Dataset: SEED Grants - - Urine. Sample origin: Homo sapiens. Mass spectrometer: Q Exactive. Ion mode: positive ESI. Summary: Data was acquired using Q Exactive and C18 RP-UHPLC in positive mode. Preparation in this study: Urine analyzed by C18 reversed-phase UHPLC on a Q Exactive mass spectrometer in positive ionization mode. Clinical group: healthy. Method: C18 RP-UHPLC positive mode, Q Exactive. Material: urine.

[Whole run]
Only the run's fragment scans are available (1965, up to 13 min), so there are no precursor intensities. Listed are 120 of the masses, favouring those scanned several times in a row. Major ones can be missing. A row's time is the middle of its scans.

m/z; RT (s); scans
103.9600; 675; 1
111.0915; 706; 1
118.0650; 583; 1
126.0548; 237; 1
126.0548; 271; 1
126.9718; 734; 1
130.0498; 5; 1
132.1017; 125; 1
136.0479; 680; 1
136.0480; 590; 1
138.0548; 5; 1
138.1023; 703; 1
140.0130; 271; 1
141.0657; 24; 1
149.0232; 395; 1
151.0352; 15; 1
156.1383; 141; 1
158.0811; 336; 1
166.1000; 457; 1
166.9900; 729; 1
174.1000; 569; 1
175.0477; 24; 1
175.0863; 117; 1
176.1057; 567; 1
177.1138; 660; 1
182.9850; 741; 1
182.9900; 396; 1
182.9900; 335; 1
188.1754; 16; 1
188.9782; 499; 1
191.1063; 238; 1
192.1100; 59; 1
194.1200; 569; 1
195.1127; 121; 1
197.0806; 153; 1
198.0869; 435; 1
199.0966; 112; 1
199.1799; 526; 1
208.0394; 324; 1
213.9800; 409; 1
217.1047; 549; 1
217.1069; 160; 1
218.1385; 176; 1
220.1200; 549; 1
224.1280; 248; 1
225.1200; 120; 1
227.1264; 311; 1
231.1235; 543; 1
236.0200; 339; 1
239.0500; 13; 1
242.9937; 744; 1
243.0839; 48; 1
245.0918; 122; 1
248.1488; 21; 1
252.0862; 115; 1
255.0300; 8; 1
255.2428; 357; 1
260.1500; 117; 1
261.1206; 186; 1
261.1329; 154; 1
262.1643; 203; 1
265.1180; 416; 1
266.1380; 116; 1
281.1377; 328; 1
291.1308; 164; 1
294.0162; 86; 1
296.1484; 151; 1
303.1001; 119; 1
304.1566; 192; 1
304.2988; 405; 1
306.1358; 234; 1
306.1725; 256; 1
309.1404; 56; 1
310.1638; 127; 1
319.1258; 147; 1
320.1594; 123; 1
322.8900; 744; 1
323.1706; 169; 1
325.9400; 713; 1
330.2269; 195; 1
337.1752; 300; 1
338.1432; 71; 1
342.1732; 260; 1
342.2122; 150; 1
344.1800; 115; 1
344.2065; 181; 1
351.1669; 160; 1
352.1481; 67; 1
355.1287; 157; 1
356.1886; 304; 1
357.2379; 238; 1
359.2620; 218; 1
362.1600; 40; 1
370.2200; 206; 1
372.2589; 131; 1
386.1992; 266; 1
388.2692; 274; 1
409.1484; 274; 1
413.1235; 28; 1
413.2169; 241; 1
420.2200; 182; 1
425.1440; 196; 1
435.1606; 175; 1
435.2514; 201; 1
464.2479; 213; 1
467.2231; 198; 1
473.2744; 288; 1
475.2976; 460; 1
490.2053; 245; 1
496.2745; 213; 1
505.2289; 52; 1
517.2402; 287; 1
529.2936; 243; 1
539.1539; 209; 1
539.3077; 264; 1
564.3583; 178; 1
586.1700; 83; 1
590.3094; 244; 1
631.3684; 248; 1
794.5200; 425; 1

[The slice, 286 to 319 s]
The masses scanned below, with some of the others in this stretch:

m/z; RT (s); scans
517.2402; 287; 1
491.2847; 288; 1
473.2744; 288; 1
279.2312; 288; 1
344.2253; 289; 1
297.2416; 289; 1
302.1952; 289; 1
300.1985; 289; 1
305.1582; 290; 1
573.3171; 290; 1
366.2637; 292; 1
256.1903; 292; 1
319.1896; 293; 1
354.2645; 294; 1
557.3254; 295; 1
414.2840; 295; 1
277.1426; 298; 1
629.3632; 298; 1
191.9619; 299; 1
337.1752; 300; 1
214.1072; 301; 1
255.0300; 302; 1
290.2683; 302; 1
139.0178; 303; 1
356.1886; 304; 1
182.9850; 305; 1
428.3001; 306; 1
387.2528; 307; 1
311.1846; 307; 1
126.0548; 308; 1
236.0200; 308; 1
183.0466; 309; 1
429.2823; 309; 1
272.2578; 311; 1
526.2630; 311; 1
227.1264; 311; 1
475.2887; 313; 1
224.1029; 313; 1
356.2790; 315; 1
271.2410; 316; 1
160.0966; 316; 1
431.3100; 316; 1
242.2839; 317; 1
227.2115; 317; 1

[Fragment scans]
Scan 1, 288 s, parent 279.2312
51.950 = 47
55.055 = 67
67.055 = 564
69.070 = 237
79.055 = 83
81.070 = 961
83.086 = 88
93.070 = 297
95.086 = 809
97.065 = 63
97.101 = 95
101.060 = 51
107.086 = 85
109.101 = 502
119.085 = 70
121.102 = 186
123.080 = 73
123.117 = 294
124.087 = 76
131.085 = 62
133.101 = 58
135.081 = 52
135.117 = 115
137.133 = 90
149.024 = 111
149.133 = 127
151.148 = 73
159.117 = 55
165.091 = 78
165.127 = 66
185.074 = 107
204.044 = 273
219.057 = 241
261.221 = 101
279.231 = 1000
The ion is C18H31O2+. (p = 1.00).
Annotated peaks: 279.231 C18H31O2+ (precursor); 261.221 C18H29O+ loss of H2O; 165.127 C11H17O+; 165.091 C10H13O2+; 151.148 C11H19+; 149.133 C11H17+; 137.133 C10H17+; 135.117 C10H15+; 135.081 C9H11O+; 133.101 C10H13+; 131.085 C10H11+; 123.117 C9H15+; 123.080 C8H11O+; 121.102 C9H13+; 119.085 C9H11+; 109.101 C8H13+; 107.086 C8H11+; 101.060 C5H9O2+; 97.101 C7H13+; 97.065 C6H9O+; 95.086 C7H11+; 93.070 C7H9+; 83.086 C6H11+; 81.070 C6H9+; 79.055 C6H7+; 69.070 C5H9+; 67.055 C5H7+; 55.055 C4H7+

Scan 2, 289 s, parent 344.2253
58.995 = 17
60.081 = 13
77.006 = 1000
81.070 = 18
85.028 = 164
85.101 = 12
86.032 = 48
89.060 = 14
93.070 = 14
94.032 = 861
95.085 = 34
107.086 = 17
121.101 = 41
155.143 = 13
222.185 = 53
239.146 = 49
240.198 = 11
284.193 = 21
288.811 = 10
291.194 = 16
The ion is C18H34NO3S+. (p = 0.93).
Annotated peaks: 239.146 C14H23OS+; 222.185 C14H24NO+; 121.101 C9H13+; 94.032 C2H8NOS+; 85.028 C4H5O2+; 77.006 C2H5OS+

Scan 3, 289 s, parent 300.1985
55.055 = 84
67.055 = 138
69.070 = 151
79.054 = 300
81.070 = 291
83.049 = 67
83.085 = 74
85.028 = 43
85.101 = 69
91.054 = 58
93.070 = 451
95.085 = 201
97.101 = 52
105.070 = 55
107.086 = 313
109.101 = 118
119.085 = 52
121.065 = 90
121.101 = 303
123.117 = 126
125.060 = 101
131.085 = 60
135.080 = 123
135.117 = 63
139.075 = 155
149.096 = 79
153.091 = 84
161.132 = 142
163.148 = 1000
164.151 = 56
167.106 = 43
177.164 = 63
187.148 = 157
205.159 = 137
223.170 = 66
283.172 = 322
The ion is C16H30NO2S+. (p = 0.93).
Annotated peaks: 283.172 C16H27O2S+ loss of NH3; 223.170 C14H23O2+ loss of C2H7NS; 205.159 C14H21O+; 187.148 C14H19+; 177.164 C13H21+; 167.106 C10H15O2+; 163.148 C12H19+; 161.132 C12H17+; 153.091 C9H13O2+; 149.096 C10H13O+; 139.075 C8H11O2+; 135.117 C10H15+; 135.080 C9H11O+; 131.085 C10H11+; 125.060 C7H9O2+; 123.117 C9H15+; 121.101 C9H13+; 121.065 C8H9O+; 119.085 C9H11+; 109.101 C8H13+; 107.086 C8H11+; 105.070 C8H9+; 97.101 C7H13+; 95.085 C7H11+; 93.070 C7H9+; 91.054 C7H7+; 85.101 C6H13+; 85.028 C4H5O2+; 83.085 C6H11+; 83.049 C5H7O+; 81.070 C6H9+; 79.054 C6H7+; 69.070 C5H9+; 67.055 C5H7+; 55.055 C4H7+

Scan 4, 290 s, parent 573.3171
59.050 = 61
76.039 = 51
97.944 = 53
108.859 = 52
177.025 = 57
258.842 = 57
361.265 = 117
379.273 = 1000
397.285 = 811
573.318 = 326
Ion formula probably C31H45N2O8+. (p = 0.70).
Annotated peaks: 573.318 C31H45N2O8+ (precursor); 397.285 C25H37N2O2+; 379.273 C25H35N2O+; 361.265 C25H33N2+; 76.039 C2H6NO2+; 59.050 C3H7O+

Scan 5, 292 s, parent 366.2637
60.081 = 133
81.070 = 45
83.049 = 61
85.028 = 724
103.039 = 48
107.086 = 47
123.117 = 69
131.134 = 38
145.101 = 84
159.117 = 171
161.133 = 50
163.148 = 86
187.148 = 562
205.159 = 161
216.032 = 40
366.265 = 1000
The ion is C21H36NO4+. (p = 1.00). Likely class: Fatty Acyls.
Annotated peaks: 366.265 C21H36NO4+ (precursor); 205.159 C14H21O+; 187.148 C14H19+; 163.148 C12H19+; 161.133 C12H17+; 159.117 C12H15+; 145.101 C11H13+; 123.117 C9H15+; 107.086 C8H11+; 103.039 C4H7O3+; 85.028 C4H5O2+; 83.049 C5H7O+; 81.070 C6H9+; 60.081 C3H10N+

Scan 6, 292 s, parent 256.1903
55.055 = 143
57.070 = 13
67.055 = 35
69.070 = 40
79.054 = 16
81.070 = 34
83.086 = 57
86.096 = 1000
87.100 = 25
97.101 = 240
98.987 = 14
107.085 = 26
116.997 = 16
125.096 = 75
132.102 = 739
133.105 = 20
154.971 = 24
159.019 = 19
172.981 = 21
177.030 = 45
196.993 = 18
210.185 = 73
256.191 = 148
Ion C14H26NO3+, likely [M+H]+ of C14H25NO3; structure open. (p = 0.84). Likely class: Carboxylic acids and derivatives.
Annotated peaks: 256.191 C14H26NO3+ (precursor); 210.185 C13H24NO+ loss of CH2O2; 132.102 C6H14NO2+; 125.096 C8H13O+; 97.101 C7H13+; 86.096 C5H12N+; 83.086 C6H11+; 55.055 C4H7+

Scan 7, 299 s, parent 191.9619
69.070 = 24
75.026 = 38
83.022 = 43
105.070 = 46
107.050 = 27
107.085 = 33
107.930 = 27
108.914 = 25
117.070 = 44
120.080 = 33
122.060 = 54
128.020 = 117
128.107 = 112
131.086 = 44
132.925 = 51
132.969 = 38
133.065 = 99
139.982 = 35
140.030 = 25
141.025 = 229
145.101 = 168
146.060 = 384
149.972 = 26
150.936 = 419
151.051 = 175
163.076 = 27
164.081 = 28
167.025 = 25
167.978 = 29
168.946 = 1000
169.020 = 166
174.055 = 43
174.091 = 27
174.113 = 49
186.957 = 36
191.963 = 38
Probably not a sample metabolite as such: iron adduct ion, FeC3H7N3OCl+. (p = 0.85)

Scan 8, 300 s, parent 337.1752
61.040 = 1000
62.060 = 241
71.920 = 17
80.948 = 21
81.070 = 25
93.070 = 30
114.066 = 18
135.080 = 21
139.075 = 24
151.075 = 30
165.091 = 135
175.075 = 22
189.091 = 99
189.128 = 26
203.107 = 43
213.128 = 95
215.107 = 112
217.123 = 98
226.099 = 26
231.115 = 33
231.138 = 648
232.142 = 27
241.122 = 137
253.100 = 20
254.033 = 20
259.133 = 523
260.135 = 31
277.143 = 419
Ion formula probably C20H26NaO3+. This ion alone may not settle the call. Much of the strong signal is not assigned to this ion.

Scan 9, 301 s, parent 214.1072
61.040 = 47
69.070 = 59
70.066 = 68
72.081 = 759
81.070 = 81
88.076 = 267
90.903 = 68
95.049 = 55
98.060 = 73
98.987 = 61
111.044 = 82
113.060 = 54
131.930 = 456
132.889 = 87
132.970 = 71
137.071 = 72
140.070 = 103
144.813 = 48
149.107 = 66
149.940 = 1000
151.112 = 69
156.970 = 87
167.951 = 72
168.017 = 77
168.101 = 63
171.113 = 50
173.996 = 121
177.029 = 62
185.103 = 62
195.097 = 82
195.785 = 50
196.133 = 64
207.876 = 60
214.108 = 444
Ion formula probably C10H16NO4+.

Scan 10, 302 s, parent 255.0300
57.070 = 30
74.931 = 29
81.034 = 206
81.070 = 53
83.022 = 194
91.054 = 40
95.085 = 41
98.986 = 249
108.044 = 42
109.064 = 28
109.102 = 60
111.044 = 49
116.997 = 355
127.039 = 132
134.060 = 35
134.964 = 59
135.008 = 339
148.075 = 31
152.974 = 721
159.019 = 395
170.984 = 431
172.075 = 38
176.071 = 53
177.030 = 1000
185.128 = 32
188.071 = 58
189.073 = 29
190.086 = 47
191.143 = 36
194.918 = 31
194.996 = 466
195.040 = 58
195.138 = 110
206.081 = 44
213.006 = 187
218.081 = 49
No formula scored well. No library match.

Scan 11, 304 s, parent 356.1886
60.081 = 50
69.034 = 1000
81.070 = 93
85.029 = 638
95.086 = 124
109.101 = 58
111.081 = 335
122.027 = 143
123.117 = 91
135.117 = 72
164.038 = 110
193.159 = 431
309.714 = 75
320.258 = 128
Ion formula probably C18H30NO4S+. (p = 0.51).
Annotated peaks: 193.159 C13H21O+; 164.038 C5H10NO3S+; 135.117 C10H15+; 123.117 C9H15+; 122.027 C3H8NO2S+; 111.081 C7H11O+; 109.101 C8H13+; 95.086 C7H11+; 85.029 C4H5O2+; 81.070 C6H9+; 69.034 C4H5O+; 60.081 C3H10N+

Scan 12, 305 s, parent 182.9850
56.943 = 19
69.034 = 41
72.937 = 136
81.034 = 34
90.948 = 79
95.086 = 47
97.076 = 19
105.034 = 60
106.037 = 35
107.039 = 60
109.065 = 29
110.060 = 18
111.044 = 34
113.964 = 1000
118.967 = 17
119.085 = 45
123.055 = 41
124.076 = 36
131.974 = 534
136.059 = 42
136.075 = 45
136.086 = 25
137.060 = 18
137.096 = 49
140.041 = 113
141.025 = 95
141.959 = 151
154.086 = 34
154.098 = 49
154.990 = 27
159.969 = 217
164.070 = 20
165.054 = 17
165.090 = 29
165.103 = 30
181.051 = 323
Likely inorganic or metal-containing ion. This scan alone may not settle the call. (p = 0.78)

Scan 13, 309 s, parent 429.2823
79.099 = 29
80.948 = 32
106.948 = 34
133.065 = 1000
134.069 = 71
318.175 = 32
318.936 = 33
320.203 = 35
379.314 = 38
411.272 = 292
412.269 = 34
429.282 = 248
Mass differences fit H2O to 411.272. No formula scored well. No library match.

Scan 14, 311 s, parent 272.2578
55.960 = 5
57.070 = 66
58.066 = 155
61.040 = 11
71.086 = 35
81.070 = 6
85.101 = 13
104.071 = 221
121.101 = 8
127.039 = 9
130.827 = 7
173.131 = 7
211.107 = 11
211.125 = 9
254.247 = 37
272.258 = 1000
[M+H]+ of C16H33NO2; probably 2-(Dodecyldimethylammonio)acetate, CCCCCCCCCCCC[N+](C)(C)CC(=O)[O-] or a near isomer. (p = 0.82). Likely class: Carboxylic acids and derivatives.
Annotated peaks: 272.258 C16H34NO2+ (precursor); 254.247 C16H32NO+ loss of H2O; 104.071 C4H10NO2+; 85.101 C6H13+; 71.086 C5H11+; 58.066 C3H8N+; 57.070 C4H9+

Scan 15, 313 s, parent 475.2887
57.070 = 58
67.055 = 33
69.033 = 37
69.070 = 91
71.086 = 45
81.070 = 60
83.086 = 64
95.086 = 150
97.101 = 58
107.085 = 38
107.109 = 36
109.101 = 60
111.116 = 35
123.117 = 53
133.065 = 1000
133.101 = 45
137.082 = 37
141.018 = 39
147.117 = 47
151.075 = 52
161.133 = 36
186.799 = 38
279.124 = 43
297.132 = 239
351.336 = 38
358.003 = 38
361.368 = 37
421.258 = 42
Ion formula probably C24H43O9+. This ion alone may not settle the call. (p = 0.55).
Annotated peaks: 421.258 C24H37O6+ loss of 3 H2O; 151.075 C9H11O2+; 147.117 C11H15+; 133.101 C10H13+; 133.065 C9H9O+; 123.117 C9H15+; 109.101 C8H13+; 97.101 C7H13+; 95.086 C7H11+; 83.086 C6H11+; 81.070 C6H9+; 71.086 C5H11+; 69.070 C5H9+; 57.070 C4H9+

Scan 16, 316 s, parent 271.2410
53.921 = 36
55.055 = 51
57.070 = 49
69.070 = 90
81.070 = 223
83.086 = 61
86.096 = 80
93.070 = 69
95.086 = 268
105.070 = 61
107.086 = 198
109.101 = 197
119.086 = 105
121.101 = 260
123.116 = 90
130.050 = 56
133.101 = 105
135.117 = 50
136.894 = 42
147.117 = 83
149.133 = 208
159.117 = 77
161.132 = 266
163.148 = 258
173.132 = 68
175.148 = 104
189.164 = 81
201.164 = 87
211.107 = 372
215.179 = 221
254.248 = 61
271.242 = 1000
Mass differences fit C4H8 to 215.179. By mass alone: 173.132 C13H17+, 163.148 C12H19+, 161.132 C12H17+, 159.117 C12H15+, 149.133 C11H17+, 147.117 C11H15+, 135.117 C10H15+, 133.101 C10H13+, 123.116 C9H15+, 121.101 C9H13+, 119.086 C9H11+, 109.101 C8H13+, 107.086 C8H11+, 105.070 C8H9+, 95.086 C7H11+, 93.070 C7H9+, 83.086 C6H11+, 81.070 C6H9+, 69.070 C5H9+, 57.070 C4H9+, 55.055 C4H7+. No formula scored well. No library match.

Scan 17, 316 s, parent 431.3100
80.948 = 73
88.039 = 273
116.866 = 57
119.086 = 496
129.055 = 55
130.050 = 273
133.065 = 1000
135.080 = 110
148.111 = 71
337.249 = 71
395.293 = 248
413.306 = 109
By mass alone: 135.080 C9H11O+, 130.050 C5H8NO3+, 129.055 C6H9O3+, 119.086 C9H11+, 88.039 C3H6NO2+. Candidate ion formulas, none certain: C22H43N2O6+ 0.40. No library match.

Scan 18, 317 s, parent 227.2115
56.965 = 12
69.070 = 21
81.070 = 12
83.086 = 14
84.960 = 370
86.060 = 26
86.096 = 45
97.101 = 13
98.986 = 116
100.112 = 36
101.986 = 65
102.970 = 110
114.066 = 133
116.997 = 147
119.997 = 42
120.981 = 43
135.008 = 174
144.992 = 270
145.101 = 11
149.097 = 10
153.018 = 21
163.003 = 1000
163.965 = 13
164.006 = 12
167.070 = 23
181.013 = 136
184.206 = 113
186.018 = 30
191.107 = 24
Mass differences fit HNCO to 184.206. No formula scored well. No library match.

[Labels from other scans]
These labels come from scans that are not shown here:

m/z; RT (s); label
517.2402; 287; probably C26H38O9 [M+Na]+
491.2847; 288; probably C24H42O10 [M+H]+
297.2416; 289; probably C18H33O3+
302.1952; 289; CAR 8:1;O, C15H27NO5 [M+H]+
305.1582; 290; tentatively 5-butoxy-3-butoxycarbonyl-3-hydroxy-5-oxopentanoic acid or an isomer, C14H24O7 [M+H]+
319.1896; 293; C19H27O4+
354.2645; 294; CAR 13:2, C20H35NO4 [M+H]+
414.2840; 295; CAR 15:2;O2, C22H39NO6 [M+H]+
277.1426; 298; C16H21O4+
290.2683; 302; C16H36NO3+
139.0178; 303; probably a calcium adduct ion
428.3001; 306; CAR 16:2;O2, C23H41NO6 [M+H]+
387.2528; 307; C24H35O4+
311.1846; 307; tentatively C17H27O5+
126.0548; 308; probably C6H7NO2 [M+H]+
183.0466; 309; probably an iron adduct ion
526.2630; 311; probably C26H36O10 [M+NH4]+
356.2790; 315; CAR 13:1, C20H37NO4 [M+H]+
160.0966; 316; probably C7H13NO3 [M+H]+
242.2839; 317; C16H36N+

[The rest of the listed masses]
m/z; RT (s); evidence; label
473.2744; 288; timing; probably [M+H-H2O]+ of the molecule that gives 491.2847 (C24H42O10)
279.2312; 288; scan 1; C18H31O2+
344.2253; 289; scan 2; C18H34NO3S+
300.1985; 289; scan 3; C16H30NO2S+
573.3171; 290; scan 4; tentatively C31H45N2O8+
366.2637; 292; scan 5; C21H36NO4+
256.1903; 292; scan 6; probably C14H25NO3 [M+H]+
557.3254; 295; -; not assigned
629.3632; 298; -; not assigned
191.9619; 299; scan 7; probably an iron adduct ion
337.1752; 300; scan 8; tentatively C20H26NaO3+ (the spectrum may be mixed)
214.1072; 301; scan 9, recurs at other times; tentatively C10H16NO4+ (perhaps background, or a peak's tail)
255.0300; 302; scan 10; not assigned
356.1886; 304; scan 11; tentatively C18H30NO4S+
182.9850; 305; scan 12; probably an inorganic or metal-containing ion
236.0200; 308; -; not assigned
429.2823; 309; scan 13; not assigned
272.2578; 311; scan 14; likely 2-(Dodecyldimethylammonio)acetate or an isomer, C16H33NO2 [M+H]+, usually a lab contaminant
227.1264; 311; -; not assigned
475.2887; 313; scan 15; tentatively C24H43O9+
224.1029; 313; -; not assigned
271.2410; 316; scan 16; not assigned
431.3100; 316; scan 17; not assigned
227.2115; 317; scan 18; not assigned

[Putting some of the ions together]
- At 288 s, 2 masses probably come from one molecule, C24H42O10: 491.2847 [M+H]+ and 473.2744 [M+H-H2O]+.